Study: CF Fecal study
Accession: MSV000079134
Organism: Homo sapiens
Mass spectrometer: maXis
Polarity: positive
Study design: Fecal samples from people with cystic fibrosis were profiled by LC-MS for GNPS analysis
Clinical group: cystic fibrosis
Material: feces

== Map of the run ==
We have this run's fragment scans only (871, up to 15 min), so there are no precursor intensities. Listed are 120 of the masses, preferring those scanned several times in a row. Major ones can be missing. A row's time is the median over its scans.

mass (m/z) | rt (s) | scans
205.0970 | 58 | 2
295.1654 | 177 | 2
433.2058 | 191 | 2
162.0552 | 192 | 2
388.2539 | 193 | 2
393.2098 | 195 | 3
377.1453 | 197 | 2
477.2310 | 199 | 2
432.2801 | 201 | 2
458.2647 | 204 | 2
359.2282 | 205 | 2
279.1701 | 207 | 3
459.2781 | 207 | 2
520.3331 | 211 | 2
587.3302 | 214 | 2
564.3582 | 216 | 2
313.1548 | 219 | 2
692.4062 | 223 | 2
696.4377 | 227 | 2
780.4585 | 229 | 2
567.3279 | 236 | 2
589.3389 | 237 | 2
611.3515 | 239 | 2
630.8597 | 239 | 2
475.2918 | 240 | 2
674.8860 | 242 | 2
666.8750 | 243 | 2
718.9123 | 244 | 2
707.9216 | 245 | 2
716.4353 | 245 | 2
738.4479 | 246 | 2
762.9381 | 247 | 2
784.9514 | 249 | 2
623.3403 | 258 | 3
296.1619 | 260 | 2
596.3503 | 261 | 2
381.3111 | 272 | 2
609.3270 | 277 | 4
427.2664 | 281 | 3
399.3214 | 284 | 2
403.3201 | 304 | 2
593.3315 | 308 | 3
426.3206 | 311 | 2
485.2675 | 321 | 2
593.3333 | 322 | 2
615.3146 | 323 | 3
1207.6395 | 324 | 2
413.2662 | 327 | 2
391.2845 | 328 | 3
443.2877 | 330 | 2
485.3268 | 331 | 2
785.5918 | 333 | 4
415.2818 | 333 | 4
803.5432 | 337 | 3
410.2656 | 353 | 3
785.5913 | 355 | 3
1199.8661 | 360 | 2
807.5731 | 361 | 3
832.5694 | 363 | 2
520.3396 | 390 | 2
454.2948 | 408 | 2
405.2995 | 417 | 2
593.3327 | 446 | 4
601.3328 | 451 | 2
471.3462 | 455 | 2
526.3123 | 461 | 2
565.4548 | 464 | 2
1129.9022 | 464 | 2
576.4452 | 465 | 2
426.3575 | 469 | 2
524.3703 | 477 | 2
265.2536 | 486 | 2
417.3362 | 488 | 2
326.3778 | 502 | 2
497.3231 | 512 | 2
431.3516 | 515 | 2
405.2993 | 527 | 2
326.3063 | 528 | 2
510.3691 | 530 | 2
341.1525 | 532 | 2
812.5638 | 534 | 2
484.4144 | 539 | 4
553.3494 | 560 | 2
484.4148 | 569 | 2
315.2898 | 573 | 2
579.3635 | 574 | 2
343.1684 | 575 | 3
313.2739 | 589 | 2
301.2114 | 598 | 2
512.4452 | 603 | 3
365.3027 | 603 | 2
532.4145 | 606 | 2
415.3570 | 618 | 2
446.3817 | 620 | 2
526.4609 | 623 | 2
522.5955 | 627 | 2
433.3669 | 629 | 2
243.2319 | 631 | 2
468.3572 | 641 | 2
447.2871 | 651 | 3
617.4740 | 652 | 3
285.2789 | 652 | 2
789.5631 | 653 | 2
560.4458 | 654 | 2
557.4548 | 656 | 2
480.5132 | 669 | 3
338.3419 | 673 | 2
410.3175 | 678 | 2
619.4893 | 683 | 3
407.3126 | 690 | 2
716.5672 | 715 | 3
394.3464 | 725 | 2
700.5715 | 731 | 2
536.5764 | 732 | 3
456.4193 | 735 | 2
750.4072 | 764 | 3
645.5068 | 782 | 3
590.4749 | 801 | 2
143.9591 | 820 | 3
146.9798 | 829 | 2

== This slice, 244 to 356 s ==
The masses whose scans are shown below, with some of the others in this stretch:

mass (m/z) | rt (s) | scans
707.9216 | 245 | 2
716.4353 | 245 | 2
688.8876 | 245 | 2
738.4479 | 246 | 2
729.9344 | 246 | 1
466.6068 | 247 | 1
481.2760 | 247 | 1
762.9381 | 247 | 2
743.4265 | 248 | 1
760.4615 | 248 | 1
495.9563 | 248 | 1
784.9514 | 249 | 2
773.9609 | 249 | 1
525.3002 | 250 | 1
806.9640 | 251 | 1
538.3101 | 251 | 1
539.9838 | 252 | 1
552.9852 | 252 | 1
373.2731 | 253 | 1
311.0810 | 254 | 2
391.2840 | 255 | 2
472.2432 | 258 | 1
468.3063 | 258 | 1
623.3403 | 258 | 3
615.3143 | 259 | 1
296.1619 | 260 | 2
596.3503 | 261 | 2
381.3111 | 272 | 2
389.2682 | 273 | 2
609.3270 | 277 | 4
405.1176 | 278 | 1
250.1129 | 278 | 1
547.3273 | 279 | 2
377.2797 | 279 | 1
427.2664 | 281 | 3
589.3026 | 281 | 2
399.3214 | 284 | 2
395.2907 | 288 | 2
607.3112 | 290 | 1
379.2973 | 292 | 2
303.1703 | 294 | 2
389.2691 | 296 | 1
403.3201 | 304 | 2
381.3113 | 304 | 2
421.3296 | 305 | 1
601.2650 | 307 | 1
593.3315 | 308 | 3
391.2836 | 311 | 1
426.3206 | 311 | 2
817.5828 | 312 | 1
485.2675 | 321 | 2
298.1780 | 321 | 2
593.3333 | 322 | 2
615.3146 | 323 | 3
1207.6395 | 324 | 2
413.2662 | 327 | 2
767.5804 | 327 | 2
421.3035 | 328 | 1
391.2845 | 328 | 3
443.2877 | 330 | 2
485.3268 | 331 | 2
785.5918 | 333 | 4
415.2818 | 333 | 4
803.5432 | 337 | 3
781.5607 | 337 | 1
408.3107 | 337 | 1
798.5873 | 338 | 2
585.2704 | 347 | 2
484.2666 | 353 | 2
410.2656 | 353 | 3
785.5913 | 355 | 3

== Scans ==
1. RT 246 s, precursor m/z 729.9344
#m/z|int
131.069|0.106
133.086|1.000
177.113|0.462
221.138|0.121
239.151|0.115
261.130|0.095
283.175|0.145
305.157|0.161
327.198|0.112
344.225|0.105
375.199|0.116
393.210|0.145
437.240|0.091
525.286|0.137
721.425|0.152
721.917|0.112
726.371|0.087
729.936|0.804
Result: Fragments with one fitting formula: 133.086 C6H13O3+.

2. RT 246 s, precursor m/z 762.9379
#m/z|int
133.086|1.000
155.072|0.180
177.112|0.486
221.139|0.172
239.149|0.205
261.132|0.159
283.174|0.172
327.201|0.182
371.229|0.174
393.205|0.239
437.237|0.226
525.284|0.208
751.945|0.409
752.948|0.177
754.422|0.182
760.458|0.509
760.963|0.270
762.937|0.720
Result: Fragments with one fitting formula: 133.086 C6H13O3+.

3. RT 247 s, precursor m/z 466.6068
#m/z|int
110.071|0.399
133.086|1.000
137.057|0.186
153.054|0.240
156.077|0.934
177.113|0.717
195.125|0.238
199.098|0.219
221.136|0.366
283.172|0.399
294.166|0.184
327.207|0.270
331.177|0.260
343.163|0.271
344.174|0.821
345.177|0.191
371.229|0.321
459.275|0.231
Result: Fragments with one fitting formula: 133.086 C6H13O3+, 110.071 C5H8N3+.

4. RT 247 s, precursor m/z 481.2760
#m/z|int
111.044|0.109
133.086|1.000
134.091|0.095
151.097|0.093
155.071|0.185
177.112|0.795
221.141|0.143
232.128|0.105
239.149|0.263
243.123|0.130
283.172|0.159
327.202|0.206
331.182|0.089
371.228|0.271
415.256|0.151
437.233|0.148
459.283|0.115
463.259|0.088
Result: Fragments with one fitting formula: 155.071 C8H11O3+, 133.086 C6H13O3+, 111.044 C6H7O2+.

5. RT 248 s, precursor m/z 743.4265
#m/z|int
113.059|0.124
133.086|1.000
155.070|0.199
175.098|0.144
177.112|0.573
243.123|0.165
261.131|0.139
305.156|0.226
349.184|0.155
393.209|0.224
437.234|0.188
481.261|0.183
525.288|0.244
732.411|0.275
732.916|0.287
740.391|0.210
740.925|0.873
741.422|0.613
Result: Fragments with one fitting formula: 155.070 C8H11O3+, 133.086 C6H13O3+.

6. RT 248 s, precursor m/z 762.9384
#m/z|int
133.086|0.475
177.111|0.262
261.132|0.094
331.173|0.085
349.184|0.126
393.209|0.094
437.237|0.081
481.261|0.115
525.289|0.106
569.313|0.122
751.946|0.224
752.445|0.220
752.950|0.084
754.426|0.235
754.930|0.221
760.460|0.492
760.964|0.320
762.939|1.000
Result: Fragments with one fitting formula: 133.086 C6H13O3+.

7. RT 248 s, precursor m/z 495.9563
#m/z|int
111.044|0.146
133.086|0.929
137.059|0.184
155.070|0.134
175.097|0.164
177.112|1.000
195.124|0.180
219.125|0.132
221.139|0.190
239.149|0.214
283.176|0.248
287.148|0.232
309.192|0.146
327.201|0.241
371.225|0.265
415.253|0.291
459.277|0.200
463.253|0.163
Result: Fragments with one fitting formula: 133.086 C6H13O3+.

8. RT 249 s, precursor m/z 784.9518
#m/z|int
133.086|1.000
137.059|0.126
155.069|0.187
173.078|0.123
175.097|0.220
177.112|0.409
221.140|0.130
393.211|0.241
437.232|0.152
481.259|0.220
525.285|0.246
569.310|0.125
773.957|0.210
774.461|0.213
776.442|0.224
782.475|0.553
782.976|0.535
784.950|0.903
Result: Fragments with one fitting formula: 133.086 C6H13O3+.

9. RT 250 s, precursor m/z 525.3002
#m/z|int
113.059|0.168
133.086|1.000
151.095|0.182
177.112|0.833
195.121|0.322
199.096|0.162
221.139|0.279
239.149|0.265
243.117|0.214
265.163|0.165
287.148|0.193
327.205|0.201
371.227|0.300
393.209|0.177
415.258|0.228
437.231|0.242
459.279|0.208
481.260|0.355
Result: Fragments with one fitting formula: 133.086 C6H13O3+.

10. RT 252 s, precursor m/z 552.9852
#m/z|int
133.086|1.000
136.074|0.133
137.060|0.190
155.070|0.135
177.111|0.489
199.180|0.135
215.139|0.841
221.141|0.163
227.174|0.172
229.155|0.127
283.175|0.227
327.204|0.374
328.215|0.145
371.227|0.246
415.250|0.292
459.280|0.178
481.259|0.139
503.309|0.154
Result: Fragments with one fitting formula: 137.060 C8H9O2+, 133.086 C6H13O3+.

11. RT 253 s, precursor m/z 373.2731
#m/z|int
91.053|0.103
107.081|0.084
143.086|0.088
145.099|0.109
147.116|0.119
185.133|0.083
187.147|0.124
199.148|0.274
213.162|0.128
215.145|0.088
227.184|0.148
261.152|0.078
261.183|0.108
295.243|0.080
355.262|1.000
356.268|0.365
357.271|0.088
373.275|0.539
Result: Composition C24H37O3+; not identified further. Confidence 0.99. Class: Steroids and steroid derivatives.
Peaks: 91.053 C7H7+; 143.086 C11H11+; 147.116 C11H15+; 185.133 C14H17+; 187.147 C14H19+; 199.148 C15H19+; 261.183 C17H25O2+; 295.243 C22H31+ (loss of C2H6O3); 355.262 C24H35O2+ (loss of H2O); 373.275 C24H37O3+ (precursor)

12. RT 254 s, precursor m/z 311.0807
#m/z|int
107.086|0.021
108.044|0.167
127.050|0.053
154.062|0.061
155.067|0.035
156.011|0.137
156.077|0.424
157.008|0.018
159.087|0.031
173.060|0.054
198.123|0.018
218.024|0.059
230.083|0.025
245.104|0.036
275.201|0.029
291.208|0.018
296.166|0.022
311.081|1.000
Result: Likely Sulfadimethoxine, COc1cc(NS(=O)(=O)c2ccc(N)cc2)nc(OC)n1 (C12H14N4O4S, [M+H]+). Confidence 0.76. Class: Benzene and substituted derivatives.
Peaks: 107.086 C8H11+; 108.044 C6H6NO+; 127.050 C5H7N2O2+; 154.062 C6H8N3O2+ (piece *Nc1cc(OC)nc(OC)n1); 156.011 C6H6NO2S+ (piece *S(=O)(=O)c1ccc(N)cc1); 156.077 C6H10N3O2+ (piece *Nc1cc(OC)nc(OC)n1); 159.087 C5H11N4O2+; 218.024 C6H8N3O4S+ (piece *S(=O)(=O)Nc1cc(OC)nc(OC)n1); 245.104 C12H13N4O2+ (loss of H2O2S); 311.081 C12H15N4O4S+ (precursor)
Chance of each structure for C12H14N4O4S [M+H]+: Sulfadimethoxine, COc1cc(NS(=O)(=O)c2ccc(N)cc2)nc(OC)n1, p=76%; sulphamoprine, COc1cc(OC)nc(NS(=O)(=O)c2ccc(N)cc2)n1, p=9%; Sulfadoxine, COc1ncnc(NS(=O)(=O)c2ccc(N)cc2)c1OC, p=5%; none of these, p=10%

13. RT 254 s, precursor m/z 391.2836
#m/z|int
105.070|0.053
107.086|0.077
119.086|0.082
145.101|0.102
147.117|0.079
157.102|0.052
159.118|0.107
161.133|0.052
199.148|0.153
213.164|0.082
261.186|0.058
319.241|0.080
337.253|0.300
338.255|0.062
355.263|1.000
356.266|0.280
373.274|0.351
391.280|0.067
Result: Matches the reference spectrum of cholic acid. Formula C24H40O5, ion [M+H-H2O]+, structure CC(CCC(=O)O)C1CCC2C3C(O)CC4CC(O)CCC4(C)C3CC(O)C12C. The isomer Muricholic acid (CC(CCC(=O)O)C1CCC2C3C(O)C(O)C4CC(O)CCC4(C)C3CCC12C) fits about as well. (Steroids and steroid derivatives).
Peaks: 105.070 C8H9+; 107.086 C8H11+; 119.086 C9H11+; 145.101 C11H13+; 147.117 C11H15+; 157.102 C12H13+; 159.118 C12H15+; 199.148 C15H19+; 213.164 C16H21+; 261.186 C17H25O2+; 319.241 C24H31+; 337.253 C24H33O+ (loss of 3 H2O); 355.263 C24H35O2+ (loss of 2 H2O); 373.274 C24H37O3+ (loss of H2O); 391.280 C24H39O4+ (precursor)

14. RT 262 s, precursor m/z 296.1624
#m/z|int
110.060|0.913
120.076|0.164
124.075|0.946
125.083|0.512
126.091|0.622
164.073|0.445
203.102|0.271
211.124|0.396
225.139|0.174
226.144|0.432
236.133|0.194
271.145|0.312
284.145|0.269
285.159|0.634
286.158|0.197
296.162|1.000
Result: Fragments with one fitting formula: 126.091 C7H12NO+, 110.060 C6H8NO+.

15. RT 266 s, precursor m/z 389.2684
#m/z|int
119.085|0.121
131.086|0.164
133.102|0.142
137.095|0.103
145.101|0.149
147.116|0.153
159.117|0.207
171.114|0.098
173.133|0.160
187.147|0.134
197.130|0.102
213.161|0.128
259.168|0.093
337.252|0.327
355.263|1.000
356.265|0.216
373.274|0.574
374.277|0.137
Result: Tentative composition C24H37O4+.

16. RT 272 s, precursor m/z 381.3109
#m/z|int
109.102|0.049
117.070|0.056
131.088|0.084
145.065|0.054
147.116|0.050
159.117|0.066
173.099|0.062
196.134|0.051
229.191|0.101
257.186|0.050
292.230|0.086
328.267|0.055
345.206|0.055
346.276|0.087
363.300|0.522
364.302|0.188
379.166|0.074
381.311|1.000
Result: Tentative composition C22H41N2O3+. Confidence 0.88.
Peaks: 109.102 C8H13+; 117.070 C9H9+; 145.065 C10H9O+; 147.116 C11H15+; 159.117 C12H15+; 229.191 C12H25N2O2+; 257.186 C13H25N2O3+; 363.300 C22H39N2O2+ (loss of H2O); 381.311 C22H41N2O3+ (precursor)

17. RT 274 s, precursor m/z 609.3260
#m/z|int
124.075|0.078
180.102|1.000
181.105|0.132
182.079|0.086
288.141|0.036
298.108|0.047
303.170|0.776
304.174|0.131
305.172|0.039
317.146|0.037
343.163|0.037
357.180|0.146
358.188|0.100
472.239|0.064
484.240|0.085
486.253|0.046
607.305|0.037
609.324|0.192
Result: C33H45N4O7+; most likely C33H44N4O7 as [M+H]+. No structure assigned. Confidence 0.84. Class: Tetrapyrroles and derivatives.
Peaks: 124.075 C7H10NO+; 180.102 C10H14NO2+; 298.108 C17H16NO4+; 303.170 C17H23N2O3+; 357.180 C20H25N2O4+; 609.324 C33H45N4O7+ (precursor)

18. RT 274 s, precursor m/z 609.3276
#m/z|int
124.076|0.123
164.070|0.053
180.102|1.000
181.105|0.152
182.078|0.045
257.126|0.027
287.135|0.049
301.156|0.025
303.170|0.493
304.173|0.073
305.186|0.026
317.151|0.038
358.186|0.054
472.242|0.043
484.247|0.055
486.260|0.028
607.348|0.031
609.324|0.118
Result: C33H45N4O7+; most likely C33H44N4O7 as [M+H]+. No structure assigned. Confidence 0.85. Class: Tetrapyrroles and derivatives.
Peaks: 124.076 C7H10NO+; 164.070 C9H10NO2+; 180.102 C10H14NO2+; 287.135 C11H19N4O5+; 303.170 C17H23N2O3+; 358.186 C17H28NO7+; 472.242 C25H34N3O6+; 484.247 C31H34NO4+; 609.324 C33H45N4O7+ (precursor)

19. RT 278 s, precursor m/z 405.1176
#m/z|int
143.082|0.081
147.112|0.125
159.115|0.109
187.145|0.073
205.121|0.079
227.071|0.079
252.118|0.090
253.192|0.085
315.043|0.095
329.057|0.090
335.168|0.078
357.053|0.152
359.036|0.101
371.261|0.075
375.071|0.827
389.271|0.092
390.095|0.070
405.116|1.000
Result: C20H21O9+; most likely C20H20O9 as [M+H]+. No structure assigned.

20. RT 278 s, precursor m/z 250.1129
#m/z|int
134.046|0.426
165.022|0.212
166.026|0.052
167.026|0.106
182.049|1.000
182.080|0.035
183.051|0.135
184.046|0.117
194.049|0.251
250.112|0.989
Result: C11H16N5S+; most likely C11H15N5S as [M+H]+. No structure assigned. Confidence 0.98. Class: Imidazopyrimidines.
Peaks: 134.046 C5H4N5+; 165.022 C6H5N4S+ (loss of C5H11N); 167.026 C5H5N5S+•; 182.049 C6H8N5S+ (loss of C5H8); 194.049 C7H8N5S+ (loss of C4H8); 250.112 C11H16N5S+ (precursor)
Chance of each structure for C11H15N5S [M+H]+: N-(3-methylbut-2-enyl)-2-methylsulfanyl-7H-purin-6-amine, CSc1nc(NCC=C(C)C)c2[nH]cnc2n1, p=34%; none of these, p=66%

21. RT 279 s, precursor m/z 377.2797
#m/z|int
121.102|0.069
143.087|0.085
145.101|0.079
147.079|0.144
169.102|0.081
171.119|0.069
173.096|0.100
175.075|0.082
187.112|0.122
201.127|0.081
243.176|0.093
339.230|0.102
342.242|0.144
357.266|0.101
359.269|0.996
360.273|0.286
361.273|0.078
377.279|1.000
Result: Composition C22H37N2O3+; not identified further. Confidence 0.93.
Peaks: 145.101 C11H13+; 169.102 C13H13+; 173.096 C12H13O+; 175.075 C11H11O2+; 187.112 C13H15O+; 201.127 C14H17O+; 342.242 C22H32NO2+ (loss of H2O + NH3); 359.269 C22H35N2O2+ (loss of H2O); 377.279 C22H37N2O3+ (precursor)

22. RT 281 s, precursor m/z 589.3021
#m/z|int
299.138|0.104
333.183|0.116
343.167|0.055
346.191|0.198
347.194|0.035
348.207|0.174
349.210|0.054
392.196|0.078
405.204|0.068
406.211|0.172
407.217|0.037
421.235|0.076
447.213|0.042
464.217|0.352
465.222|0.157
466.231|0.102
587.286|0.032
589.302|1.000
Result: C33H41N4O6+; most likely C33H40N4O6 as [M+H]+. No structure assigned. Confidence 0.96. Class: Tetrapyrroles and derivatives.
Peaks: 299.138 C17H19N2O3+; 343.167 C19H23N2O4+; 346.191 C22H24N3O+; 348.207 C22H26N3O+; 392.196 C23H26N3O3+; 406.211 C24H28N3O3+; 447.213 C26H29N3O4+•; 464.217 C26H30N3O5+; 466.231 C26H32N3O5+; 589.302 C33H41N4O6+ (precursor)
Chance of each structure for C33H40N4O6 [M+H]+: CC=C1C(=Cc2[nH]c(C=C3N=C(CC4NC(=O)C(CC)=C4C)C(C)=C3CCC(=O)O)c(CCC(=O)O)c2C)NC(=O)C1C (in silico), p=11%; none of these, p=89%

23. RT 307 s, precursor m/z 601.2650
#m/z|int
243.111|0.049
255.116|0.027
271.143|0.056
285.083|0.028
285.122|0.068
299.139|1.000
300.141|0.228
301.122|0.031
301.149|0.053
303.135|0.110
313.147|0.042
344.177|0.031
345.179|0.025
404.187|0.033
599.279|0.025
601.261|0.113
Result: C33H37N4O7+; most likely C33H36N4O7 as [M+H]+. No structure assigned. Confidence 0.94. Class: Tetrapyrroles and derivatives.
Peaks: 271.143 C16H19N2O2+; 299.139 C17H19N2O3+; 303.135 C16H19N2O4+; 601.261 C33H37N4O7+ (precursor)

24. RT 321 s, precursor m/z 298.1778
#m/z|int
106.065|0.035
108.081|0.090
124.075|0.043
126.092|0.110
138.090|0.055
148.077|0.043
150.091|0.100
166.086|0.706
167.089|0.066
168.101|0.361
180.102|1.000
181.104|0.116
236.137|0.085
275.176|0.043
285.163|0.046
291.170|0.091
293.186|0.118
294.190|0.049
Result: Fragments with one fitting formula: 150.091 C9H12NO+, 126.092 C7H12NO+, 108.081 C7H10N+.

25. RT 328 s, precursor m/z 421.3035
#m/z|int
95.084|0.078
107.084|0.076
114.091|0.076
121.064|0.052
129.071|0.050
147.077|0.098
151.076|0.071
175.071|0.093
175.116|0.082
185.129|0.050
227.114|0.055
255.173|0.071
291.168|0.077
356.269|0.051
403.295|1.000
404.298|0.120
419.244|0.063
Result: Composition C24H41N2O4+; not identified further. Confidence 0.95.
Peaks: 114.091 C6H12NO+; 121.064 C8H9O+; 147.077 C5H11N2O3+; 151.076 C9H11O2+; 175.071 C6H11N2O4+; 185.129 C9H17N2O2+; 403.295 C24H39N2O3+ (loss of H2O)

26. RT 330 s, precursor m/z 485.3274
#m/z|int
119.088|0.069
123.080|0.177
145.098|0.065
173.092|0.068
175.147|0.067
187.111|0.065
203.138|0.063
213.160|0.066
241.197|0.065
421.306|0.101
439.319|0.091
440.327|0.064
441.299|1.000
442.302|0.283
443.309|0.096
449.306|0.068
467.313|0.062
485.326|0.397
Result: Tentative composition C30H45O5+. This scan alone may not settle the call. Confidence 0.88.
Peaks: 123.080 C8H11O+; 187.111 C13H15O+; 439.319 C29H43O3+ (loss of CH2O2); 441.299 C28H41O4+ (loss of C2H4O); 449.306 C30H41O3+ (loss of 2 H2O); 485.326 C30H45O5+ (precursor)

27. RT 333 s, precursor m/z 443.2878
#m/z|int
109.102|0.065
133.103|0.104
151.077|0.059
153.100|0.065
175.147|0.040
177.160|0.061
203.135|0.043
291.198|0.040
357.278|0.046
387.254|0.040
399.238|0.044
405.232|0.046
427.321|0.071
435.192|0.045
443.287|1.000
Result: Composition C24H40N2NaO4+; not identified further. Another ion of the same compound would help confirm this. Confidence 0.93.
Peaks: 109.102 C8H13+; 153.100 C6H14N2NaO+; 175.147 C13H19+; 291.198 C21H25N+•; 387.254 C24H35O4+; 399.238 C22H34NNaO4+•; 443.287 C24H40N2NaO4+ (precursor)

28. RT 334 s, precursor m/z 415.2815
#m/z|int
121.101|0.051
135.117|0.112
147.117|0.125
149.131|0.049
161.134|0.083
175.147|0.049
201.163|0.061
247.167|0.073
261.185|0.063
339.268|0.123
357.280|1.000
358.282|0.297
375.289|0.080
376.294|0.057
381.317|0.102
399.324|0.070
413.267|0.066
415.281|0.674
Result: Composition C24H40NaO4+; not identified further. Confidence 1.00. Class: Steroids and steroid derivatives. Possibly formed in the source.
Peaks: 121.101 C9H13+; 135.117 C10H15+; 147.117 C11H15+; 149.131 C11H17+; 175.147 C13H19+; 201.163 C15H21+; 247.167 C14H24NaO2+; 261.185 C17H25O2+; 339.268 C24H35O+; 357.280 C24H37O2+; 415.281 C24H40NaO4+ (precursor)

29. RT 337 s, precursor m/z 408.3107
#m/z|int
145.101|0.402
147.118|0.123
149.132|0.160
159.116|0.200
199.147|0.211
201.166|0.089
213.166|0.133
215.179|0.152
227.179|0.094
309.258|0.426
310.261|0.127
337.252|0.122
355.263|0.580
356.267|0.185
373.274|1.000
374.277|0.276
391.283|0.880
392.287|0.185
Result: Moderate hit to 12-Ketolithocholic acid, CC(CCC(=O)O)C1CCC2C3CCC4CC(O)CCC4(C)C3CC(=O)C12C; C24H38O4 as [M+NH4]+. The formula is firmer than the structure. Compound class: Lipids and lipid-like molecules / Steroids and steroid derivatives.
Peaks: 145.101 C11H13+; 149.132 C11H17+; 159.116 C12H15+; 199.147 C15H19+; 215.179 C16H23+; 309.258 C23H33+; 337.252 C24H33O+; 355.263 C24H35O2+ (loss of 2 H2O + NH3); 373.274 C24H37O3+ (loss of H2O + NH3); 391.283 C24H39O4+ (loss of NH3)

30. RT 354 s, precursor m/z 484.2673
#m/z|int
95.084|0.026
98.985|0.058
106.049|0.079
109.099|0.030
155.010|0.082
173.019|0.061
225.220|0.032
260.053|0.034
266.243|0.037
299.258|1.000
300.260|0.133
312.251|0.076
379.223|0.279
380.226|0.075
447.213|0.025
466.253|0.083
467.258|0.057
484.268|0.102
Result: Composition C21H43NO9P+; not identified further. Confidence 1.00. Class: Glycerophospholipids.
Peaks: 98.985 H4O4P+; 155.010 C3H8O5P+; 299.258 C18H35O3+; 379.223 C18H36O6P+; 484.268 C21H43NO9P+ (precursor)

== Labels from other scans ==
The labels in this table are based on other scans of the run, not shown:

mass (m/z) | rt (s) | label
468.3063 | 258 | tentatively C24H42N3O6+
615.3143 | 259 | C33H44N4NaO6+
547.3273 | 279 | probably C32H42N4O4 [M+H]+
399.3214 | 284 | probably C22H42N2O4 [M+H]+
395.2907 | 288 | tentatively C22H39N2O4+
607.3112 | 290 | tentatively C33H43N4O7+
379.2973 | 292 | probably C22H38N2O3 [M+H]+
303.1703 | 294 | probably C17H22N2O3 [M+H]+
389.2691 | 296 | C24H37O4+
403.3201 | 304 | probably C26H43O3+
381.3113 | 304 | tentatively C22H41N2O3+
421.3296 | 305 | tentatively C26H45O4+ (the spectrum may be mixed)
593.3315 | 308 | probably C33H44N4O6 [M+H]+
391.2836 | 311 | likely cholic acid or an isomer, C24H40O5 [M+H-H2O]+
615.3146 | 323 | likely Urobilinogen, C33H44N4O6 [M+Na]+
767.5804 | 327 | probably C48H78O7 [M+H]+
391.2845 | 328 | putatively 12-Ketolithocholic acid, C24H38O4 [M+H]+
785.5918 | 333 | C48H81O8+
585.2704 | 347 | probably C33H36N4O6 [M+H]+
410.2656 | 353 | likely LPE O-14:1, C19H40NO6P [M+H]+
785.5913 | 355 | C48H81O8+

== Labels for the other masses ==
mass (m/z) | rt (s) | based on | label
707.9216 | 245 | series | probably an ethoxylated polymer, one of a series 44.026 Da apart in neutral mass
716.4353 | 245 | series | probably an ethoxylated polymer, one of a series 44.026 Da apart in neutral mass
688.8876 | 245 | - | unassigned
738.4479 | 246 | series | probably an ethoxylated polymer, one of a series 44.026 Da apart in neutral mass
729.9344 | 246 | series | probably an ethoxylated polymer, one of a series 44.026 Da apart in neutral mass
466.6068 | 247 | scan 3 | unassigned
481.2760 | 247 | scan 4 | unassigned
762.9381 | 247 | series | probably an ethoxylated polymer, one of a series 44.026 Da apart in neutral mass
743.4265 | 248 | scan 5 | unassigned
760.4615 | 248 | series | probably an ethoxylated polymer, one of a series 44.026 Da apart in neutral mass
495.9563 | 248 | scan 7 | unassigned
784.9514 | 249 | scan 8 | unassigned
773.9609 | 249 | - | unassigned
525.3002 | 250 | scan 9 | unassigned
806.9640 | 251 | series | probably an ethoxylated polymer, one of a series 44.026 Da apart in neutral mass
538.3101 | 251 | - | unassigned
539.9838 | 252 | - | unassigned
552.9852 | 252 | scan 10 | unassigned
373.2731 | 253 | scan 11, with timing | probably [M+H-2H2O]+ of the molecule that gives 391.2840 (putatively cholic acid or an isomer)
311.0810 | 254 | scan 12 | likely Sulfadimethoxine, C12H14N4O4S [M+H]+, often an added standard
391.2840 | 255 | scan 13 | putatively cholic acid or an isomer, C24H40O5 [M+H-H2O]+
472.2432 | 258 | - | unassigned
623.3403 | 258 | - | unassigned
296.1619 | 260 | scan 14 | unassigned
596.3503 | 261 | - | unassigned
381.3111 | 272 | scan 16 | tentatively C22H41N2O3+
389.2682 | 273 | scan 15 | tentatively C24H37O4+
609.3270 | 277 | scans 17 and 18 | probably C33H44N4O7 [M+H]+
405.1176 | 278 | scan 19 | probably C20H20O9 [M+H]+
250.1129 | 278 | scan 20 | probably C11H15N5S [M+H]+
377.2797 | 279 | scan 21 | C22H37N2O3+
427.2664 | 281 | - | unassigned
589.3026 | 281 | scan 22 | probably C33H40N4O6 [M+H]+
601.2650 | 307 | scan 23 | probably C33H36N4O7 [M+H]+
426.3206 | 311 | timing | probably [M+NH4]+ of the molecule that gives 391.2836 (likely cholic acid or an isomer)
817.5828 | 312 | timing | probably [2M+H]+ of the molecule that gives 391.2836 (likely cholic acid or an isomer)
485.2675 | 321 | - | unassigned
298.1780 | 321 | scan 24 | unassigned
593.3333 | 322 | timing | probably [M+H]+ of the molecule that gives 615.3146 (likely Urobilinogen)
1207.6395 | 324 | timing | probably [2M+Na]+ of the molecule that gives 615.3146 (likely Urobilinogen)
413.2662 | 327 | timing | probably [M+Na]+ of the molecule that gives 391.2845 (putatively 12-Ketolithocholic acid)
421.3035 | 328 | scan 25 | C24H41N2O4+
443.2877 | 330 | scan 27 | probably C24H40N2NaO4+
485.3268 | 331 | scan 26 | tentatively C30H45O5+
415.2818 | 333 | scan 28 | C24H40NaO4+
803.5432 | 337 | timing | probably [2M+Na]+ of the molecule that gives 408.3107 (tentatively 12-Ketolithocholic acid or an isomer)
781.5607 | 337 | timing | probably [2M+H]+ of the molecule that gives 408.3107 (tentatively 12-Ketolithocholic acid or an isomer)
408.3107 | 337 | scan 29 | tentatively 12-Ketolithocholic acid or an isomer, C24H38O4 [M+NH4]+
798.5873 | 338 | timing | probably [2M+NH4]+ of the molecule that gives 408.3107 (tentatively 12-Ketolithocholic acid or an isomer)
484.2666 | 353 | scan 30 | C21H43NO9P+

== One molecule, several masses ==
- At 255 s, 2 masses probably come from one molecule, putatively cholic acid or an isomer (C24H40O5): 391.2840 [M+H-H2O]+ and 373.2731 [M+H-2H2O]+.
- At 311 s, 3 masses probably come from one molecule, likely cholic acid or an isomer (C24H40O5): 391.2836 [M+H-H2O]+, 426.3206 [M+NH4]+ and 817.5828 [2M+H]+.
- At 323 s, 3 masses probably come from one molecule, likely Urobilinogen (C33H44N4O6): 615.3146 [M+Na]+, 593.3333 [M+H]+ and 1207.6395 [2M+Na]+.
- At 328 s, 2 masses probably come from one molecule, putatively 12-Ketolithocholic acid (C24H38O4): 391.2845 [M+H]+ and 413.2662 [M+Na]+.
- At 337 s, 4 masses probably come from one molecule, tentatively 12-Ketolithocholic acid or an isomer (C24H38O4): 408.3107 [M+NH4]+, 781.5607 [2M+H]+, 803.5432 [2M+Na]+ and 798.5873 [2M+NH4]+.